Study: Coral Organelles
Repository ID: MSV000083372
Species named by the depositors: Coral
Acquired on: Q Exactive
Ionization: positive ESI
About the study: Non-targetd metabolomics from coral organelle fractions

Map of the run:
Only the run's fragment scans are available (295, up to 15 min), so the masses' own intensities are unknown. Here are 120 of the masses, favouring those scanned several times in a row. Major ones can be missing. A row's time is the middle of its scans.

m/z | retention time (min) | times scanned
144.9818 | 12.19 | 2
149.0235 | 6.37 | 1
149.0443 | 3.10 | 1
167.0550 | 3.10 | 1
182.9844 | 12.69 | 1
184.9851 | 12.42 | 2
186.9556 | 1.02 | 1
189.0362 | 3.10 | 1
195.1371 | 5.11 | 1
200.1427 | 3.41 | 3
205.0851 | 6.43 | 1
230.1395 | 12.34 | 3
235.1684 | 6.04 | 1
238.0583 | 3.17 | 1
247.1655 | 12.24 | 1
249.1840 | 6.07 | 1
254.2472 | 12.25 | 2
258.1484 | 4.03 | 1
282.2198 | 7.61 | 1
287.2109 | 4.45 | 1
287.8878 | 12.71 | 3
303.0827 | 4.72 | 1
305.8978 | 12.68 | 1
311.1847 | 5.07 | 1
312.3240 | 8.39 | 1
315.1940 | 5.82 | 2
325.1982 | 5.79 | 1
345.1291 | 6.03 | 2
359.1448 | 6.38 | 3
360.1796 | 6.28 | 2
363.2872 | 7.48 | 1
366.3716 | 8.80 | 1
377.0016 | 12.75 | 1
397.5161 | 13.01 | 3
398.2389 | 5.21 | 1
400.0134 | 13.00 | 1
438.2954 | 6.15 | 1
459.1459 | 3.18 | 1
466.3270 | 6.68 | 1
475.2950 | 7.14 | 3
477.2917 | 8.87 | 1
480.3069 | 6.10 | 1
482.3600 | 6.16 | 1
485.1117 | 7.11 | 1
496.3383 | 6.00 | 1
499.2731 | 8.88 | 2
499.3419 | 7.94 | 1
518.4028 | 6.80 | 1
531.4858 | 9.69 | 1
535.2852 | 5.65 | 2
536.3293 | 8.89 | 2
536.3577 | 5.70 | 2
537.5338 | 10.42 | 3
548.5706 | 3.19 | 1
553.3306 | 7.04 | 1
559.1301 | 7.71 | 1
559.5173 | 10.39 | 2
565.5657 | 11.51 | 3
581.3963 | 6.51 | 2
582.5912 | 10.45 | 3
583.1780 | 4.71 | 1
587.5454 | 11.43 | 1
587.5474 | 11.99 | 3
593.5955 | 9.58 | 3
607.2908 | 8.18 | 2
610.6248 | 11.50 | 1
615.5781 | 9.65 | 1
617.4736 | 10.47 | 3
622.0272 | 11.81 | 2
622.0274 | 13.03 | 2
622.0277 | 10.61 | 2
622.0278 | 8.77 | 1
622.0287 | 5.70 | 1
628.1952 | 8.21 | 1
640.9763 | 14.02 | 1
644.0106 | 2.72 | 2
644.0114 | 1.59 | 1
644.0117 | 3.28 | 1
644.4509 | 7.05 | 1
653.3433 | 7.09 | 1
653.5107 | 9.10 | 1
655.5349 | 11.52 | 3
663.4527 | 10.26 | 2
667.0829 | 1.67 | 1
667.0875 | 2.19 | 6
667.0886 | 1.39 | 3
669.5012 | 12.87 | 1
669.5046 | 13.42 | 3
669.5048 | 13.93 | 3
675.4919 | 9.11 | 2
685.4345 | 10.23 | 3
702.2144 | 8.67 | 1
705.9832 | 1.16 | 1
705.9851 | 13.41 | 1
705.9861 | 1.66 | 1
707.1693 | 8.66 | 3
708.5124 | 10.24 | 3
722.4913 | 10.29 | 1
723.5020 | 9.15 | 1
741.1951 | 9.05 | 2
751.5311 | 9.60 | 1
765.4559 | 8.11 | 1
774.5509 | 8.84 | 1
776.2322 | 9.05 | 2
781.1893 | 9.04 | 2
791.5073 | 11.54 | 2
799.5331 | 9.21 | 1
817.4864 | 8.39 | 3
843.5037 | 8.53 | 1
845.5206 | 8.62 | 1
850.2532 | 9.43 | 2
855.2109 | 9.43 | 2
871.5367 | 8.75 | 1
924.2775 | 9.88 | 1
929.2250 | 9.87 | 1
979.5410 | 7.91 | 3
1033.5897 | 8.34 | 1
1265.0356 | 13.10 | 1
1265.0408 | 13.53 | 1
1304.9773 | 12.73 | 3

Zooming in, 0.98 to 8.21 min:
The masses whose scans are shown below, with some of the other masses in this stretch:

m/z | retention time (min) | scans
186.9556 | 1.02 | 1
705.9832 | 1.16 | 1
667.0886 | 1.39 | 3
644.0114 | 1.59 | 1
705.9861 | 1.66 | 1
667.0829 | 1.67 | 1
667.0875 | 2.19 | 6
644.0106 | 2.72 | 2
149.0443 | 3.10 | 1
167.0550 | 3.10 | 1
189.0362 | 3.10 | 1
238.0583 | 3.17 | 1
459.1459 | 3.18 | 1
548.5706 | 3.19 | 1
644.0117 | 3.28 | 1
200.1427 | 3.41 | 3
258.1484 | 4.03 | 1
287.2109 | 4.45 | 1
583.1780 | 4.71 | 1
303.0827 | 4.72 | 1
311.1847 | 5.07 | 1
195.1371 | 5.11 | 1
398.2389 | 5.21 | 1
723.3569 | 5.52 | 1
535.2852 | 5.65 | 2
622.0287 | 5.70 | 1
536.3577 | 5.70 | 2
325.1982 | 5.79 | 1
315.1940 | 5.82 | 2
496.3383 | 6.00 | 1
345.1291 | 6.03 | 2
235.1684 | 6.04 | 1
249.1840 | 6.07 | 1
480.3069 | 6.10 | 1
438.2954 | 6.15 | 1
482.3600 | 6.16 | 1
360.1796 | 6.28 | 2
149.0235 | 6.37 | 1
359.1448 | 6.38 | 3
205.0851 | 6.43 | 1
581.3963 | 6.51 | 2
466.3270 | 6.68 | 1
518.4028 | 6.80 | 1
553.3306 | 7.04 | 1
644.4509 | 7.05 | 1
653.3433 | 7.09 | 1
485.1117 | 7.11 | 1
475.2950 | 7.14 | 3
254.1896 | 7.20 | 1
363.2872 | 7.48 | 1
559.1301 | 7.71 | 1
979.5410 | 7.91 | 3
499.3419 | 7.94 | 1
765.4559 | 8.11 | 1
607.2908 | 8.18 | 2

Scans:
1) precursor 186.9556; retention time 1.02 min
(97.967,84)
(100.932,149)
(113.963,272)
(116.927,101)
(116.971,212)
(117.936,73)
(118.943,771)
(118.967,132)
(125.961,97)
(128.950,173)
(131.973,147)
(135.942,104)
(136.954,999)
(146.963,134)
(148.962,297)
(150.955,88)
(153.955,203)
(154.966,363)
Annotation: Likely inorganic or metal-containing ion. (p = 0.80)

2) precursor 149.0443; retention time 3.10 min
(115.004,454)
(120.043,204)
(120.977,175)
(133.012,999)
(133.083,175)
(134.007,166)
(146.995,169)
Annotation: Ion C5H9O5+, likely [M+H]+ of C5H8O5; structure open. This scan alone may not settle the call. (p = 0.71).
Peak assignments: m/z 115.004 C4H3O4+; m/z 133.012 C4H5O5+ (loss of CH4)
Structure candidates for C5H8O5 [M+H]+, most likely first: Ribono-1,4-lactone, O=C1OC(CO)C(O)C1O 0.27; other 0.73

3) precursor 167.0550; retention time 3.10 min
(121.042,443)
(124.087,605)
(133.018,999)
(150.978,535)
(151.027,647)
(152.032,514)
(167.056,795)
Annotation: Composition C5H11O6+; not identified further. This scan alone may not settle the call. Much of the strong signal is not assigned to this ion.

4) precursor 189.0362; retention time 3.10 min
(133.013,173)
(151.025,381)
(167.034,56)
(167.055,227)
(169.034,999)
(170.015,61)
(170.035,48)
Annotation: Best ion formula, uncertain: C5H10NaO6+. This ion alone may not settle the call. Much of the strong signal is not assigned to this ion.

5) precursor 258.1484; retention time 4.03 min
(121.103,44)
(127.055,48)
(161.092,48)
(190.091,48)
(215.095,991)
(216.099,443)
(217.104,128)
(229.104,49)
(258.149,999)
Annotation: Best ion formula, uncertain: C16H20NO2+. This scan alone may not settle the call. (p = 0.67).
Peak assignments: m/z 127.055 C10H7+; m/z 215.095 C13H13NO2+•; m/z 258.149 precursor

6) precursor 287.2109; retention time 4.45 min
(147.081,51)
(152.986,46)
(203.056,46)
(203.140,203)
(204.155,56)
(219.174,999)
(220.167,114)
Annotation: Tentative formulas, best first: C18H27N2O+ 0.09. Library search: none.

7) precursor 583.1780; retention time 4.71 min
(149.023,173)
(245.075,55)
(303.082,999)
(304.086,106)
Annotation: Composition C28H32NaO12+; not identified further.

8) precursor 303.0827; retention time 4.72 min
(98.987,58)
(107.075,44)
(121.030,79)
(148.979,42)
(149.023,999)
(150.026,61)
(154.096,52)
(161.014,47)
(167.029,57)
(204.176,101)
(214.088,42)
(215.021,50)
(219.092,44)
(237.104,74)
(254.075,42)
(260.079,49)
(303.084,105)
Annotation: Best ion formula, uncertain: C14H16NaO6+. This scan alone may not settle the call. (p = 0.69).
Peak assignments: m/z 149.023 C8H5O3+; m/z 303.084 precursor

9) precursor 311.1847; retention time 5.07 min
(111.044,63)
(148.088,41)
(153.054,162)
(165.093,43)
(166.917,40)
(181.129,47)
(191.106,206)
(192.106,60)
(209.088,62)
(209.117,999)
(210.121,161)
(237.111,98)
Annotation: Low-mass fragments fit 111.044 C6H7O2+. Tentative formulas, best first: C17H27O5+ 0.37. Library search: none.

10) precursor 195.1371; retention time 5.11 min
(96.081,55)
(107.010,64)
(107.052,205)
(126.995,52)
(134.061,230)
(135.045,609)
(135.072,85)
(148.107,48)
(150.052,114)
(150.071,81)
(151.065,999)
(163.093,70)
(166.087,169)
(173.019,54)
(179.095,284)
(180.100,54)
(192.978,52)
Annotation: No confident formula. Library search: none.

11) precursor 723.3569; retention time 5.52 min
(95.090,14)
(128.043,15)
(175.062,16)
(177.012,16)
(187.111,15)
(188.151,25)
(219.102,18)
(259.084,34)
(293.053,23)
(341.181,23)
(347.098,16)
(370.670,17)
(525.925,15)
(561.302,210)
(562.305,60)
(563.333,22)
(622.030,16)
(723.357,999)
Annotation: Best ion formula, uncertain: C35H56NaO14+. (p = 0.56).
Peak assignments: m/z 187.111 C13H15O+; m/z 219.102 C13H15O3+; m/z 341.181 C14H29O9+; m/z 347.098 C14H19O10+; m/z 561.302 C29H46NaO9+; m/z 723.357 precursor

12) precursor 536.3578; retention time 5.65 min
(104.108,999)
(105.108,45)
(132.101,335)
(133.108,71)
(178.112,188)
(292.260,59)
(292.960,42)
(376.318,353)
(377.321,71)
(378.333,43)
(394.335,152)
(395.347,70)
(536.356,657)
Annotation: Likely LDGCC 20:5, CCC=CCC=CCC=CCC=CCC=CCCCC(=O)OCC(O)COC(OCC[N+](C)(C)C)C(=O)[O-] or a close isomer (C30H49NO7, [M+H]+). (p = 0.76).
Peak assignments: m/z 104.108 C5H14NO+; m/z 132.101 C6H14NO2+; m/z 536.356 precursor
Structure candidates for C30H49NO7 [M+H]+, most likely first: LDGCC 20:5, CCC=CCC=CCC=CCC=CCC=CCCCC(=O)OCC(O)COC(OCC[N+](C)(C)C)C(=O)[O-] 0.37; other 0.63

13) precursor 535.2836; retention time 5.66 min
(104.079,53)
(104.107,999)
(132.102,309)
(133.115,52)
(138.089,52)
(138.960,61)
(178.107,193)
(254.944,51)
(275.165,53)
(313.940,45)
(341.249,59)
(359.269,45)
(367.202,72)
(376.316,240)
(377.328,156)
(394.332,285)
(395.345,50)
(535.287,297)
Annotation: Low-mass fragments fit 132.102 C6H14NO2+, 104.107 C5H14NO+. No confident formula. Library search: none.

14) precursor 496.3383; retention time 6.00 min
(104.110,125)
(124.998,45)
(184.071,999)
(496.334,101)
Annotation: Best ion formula, uncertain: C24H51NO7P+. This scan alone may not settle the call.

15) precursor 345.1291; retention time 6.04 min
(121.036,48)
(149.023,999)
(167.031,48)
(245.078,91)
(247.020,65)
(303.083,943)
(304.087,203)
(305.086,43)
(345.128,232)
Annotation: Precursor loses C3H6 to 303.083. Tentative formulas, best first: C14H21N2O8+ 0.30. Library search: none.

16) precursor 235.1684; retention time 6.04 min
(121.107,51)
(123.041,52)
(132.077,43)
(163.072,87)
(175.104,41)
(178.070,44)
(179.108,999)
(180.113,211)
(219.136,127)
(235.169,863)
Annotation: Tentatively 3,5-Ditert-butyl-4-hydroxybenzaldehyde, CC(C)(C)c1cc(C=O)cc(C(C)(C)C)c1O (C15H22O2, [M+H]+). This scan alone may not settle the call. (p = 0.66).
Peak assignments: m/z 179.108 C11H15O2+ (loss of C4H8); m/z 235.169 precursor
Structure candidates for C15H22O2 [M+H]+, most likely first: 3,5-Ditert-butyl-4-hydroxybenzaldehyde, CC(C)(C)c1cc(C=O)cc(C(C)(C)C)c1O 0.66; 3,5-Di-tert-butylsalicylaldehyde, CC(C)(C)c1cc(C=O)c(O)c(C(C)(C)C)c1 0.17; other 0.17

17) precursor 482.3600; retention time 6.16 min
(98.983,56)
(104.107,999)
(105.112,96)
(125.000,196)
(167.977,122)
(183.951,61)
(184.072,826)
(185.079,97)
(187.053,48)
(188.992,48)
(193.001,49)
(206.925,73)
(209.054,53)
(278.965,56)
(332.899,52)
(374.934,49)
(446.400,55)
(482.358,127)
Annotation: Probably LPC O-16:0, C24H52NO6P, as [M+H]+. This scan alone may not settle the call. (p = 0.70).
Peak assignments: m/z 104.107 C5H14NO+; m/z 125.000 C2H6O4P+; m/z 482.358 precursor

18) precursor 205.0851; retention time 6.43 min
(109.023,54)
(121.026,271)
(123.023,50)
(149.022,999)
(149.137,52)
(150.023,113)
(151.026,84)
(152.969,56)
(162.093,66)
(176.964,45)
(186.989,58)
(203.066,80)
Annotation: Best ion formula, uncertain: C12H13O3+. This scan alone may not settle the call. Much of the strong signal is not assigned to this ion.

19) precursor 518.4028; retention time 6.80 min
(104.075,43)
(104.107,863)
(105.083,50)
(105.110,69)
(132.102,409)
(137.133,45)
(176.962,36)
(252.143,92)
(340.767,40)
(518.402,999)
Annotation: Low-mass fragments fit 104.107 C5H14NO+. Tentative formulas, best first: C32H56NO2S+ 0.19. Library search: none.

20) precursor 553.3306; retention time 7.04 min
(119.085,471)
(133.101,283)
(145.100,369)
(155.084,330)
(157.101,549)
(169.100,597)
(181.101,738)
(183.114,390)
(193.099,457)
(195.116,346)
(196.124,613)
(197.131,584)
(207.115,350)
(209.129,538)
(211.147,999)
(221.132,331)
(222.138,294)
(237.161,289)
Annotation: Low-mass fragments fit 157.101 C12H13+, 133.101 C10H13+, 119.085 C9H11+. No confident formula. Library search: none.

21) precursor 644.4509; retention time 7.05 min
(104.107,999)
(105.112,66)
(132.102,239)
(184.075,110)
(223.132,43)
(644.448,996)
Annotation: Low-mass fragments fit 132.102 C6H14NO2+, 104.107 C5H14NO+. No confident formula. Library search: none.

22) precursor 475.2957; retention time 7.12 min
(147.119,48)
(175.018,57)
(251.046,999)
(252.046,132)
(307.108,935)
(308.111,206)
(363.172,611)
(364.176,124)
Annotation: Ion C28H44O4P+, likely [M+H]+ of C28H43O4P; structure open. (p = 0.83). Likely class: Organic phosphoric acids and derivatives. This scan alone may not settle the call.
Peak assignments: m/z 251.046 C12H12O4P+; m/z 363.172 C20H28O4P+
Structure candidates for C28H43O4P [M+H]+, most likely first: bis(2,4-ditert-butylphenyl) hydrogen phosphate, CC(C)(C)c1ccc(OP(=O)(O)Oc2ccc(C(C)(C)C)cc2C(C)(C)C)c(C(C)(C)C)c1 0.47; other 0.53

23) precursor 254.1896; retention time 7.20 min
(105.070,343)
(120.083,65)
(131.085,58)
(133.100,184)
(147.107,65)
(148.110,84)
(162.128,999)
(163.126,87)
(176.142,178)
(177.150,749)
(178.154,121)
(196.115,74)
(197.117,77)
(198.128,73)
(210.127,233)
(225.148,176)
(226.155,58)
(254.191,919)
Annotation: Precursor loses C6H6 to 176.142. Low-mass fragments fit 162.128 C11H16N+, 105.070 C8H9+. No confident formula. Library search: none.

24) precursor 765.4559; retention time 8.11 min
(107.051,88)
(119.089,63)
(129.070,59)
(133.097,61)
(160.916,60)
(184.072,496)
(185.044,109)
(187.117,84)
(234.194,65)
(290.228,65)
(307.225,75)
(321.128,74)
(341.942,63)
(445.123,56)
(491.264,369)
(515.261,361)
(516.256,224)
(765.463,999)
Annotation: Low-mass fragments fit 133.097 C5H13N2O2+, 129.070 C10H9+. No confident formula. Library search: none.

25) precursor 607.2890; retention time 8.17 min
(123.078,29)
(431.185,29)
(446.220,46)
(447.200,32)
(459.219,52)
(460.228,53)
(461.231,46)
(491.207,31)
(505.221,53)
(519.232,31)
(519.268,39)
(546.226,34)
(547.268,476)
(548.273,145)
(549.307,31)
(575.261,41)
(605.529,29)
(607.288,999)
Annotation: Best ion formula, uncertain: C33H44NaO9+. (p = 0.59).
Peak assignments: m/z 123.078 C6H12NaO+; m/z 461.231 C27H34NaO5+; m/z 547.268 C31H40NaO7+ (loss of C2H4O2); m/z 575.261 C32H40NaO8+ (loss of CH4O); m/z 607.288 precursor

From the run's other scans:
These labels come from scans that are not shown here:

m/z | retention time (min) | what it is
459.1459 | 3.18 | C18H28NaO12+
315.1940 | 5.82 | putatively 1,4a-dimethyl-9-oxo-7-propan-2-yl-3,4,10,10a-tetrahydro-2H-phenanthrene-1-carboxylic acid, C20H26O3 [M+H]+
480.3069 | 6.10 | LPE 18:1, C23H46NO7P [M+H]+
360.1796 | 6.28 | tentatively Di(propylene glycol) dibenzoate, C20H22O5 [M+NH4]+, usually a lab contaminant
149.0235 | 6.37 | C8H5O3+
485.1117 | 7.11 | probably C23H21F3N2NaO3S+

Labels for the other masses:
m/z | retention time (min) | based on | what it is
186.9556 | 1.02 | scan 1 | probably an inorganic or metal-containing ion
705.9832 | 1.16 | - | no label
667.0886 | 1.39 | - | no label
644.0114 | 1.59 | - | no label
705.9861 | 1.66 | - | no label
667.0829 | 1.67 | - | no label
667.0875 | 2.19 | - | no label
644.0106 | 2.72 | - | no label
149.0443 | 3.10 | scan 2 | probably C5H8O5 [M+H]+
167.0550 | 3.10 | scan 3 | probably C5H11O6+ (the spectrum may be mixed)
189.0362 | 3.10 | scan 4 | tentatively C5H10NaO6+ (the spectrum may be mixed)
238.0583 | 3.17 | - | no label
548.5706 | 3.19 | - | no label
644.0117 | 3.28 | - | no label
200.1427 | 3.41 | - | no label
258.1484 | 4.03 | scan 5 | tentatively C16H20NO2+
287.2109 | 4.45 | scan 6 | no label
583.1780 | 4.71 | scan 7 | probably C28H32NaO12+
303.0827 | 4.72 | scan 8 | tentatively C14H16NaO6+
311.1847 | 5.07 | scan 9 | no label
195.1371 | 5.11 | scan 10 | no label
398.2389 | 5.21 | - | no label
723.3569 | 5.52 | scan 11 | tentatively C35H56NaO14+
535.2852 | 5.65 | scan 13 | no label
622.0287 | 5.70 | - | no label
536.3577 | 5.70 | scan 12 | likely LDGCC 20:5 or an isomer, C30H49NO7 [M+H]+
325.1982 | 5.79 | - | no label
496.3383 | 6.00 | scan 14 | tentatively C24H51NO7P+
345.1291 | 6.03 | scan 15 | no label
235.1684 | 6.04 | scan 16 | tentatively 3,5-Ditert-butyl-4-hydroxybenzaldehyde, C15H22O2 [M+H]+, usually a lab contaminant
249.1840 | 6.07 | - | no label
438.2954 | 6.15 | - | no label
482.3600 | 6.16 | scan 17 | likely LPC O-16:0, C24H52NO6P [M+H]+
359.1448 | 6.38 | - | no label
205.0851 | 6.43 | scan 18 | tentatively C12H13O3+ (the spectrum may be mixed)
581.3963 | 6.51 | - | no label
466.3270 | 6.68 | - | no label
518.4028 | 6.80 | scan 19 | no label
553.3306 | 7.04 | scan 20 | no label
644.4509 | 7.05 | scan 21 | no label
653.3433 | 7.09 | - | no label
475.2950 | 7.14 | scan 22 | probably C28H43O4P [M+H]+
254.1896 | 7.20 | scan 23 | no label
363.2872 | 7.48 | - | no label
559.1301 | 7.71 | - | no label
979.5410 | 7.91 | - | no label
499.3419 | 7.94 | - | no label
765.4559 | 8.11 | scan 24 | no label
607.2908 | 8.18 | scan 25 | tentatively C33H44NaO9+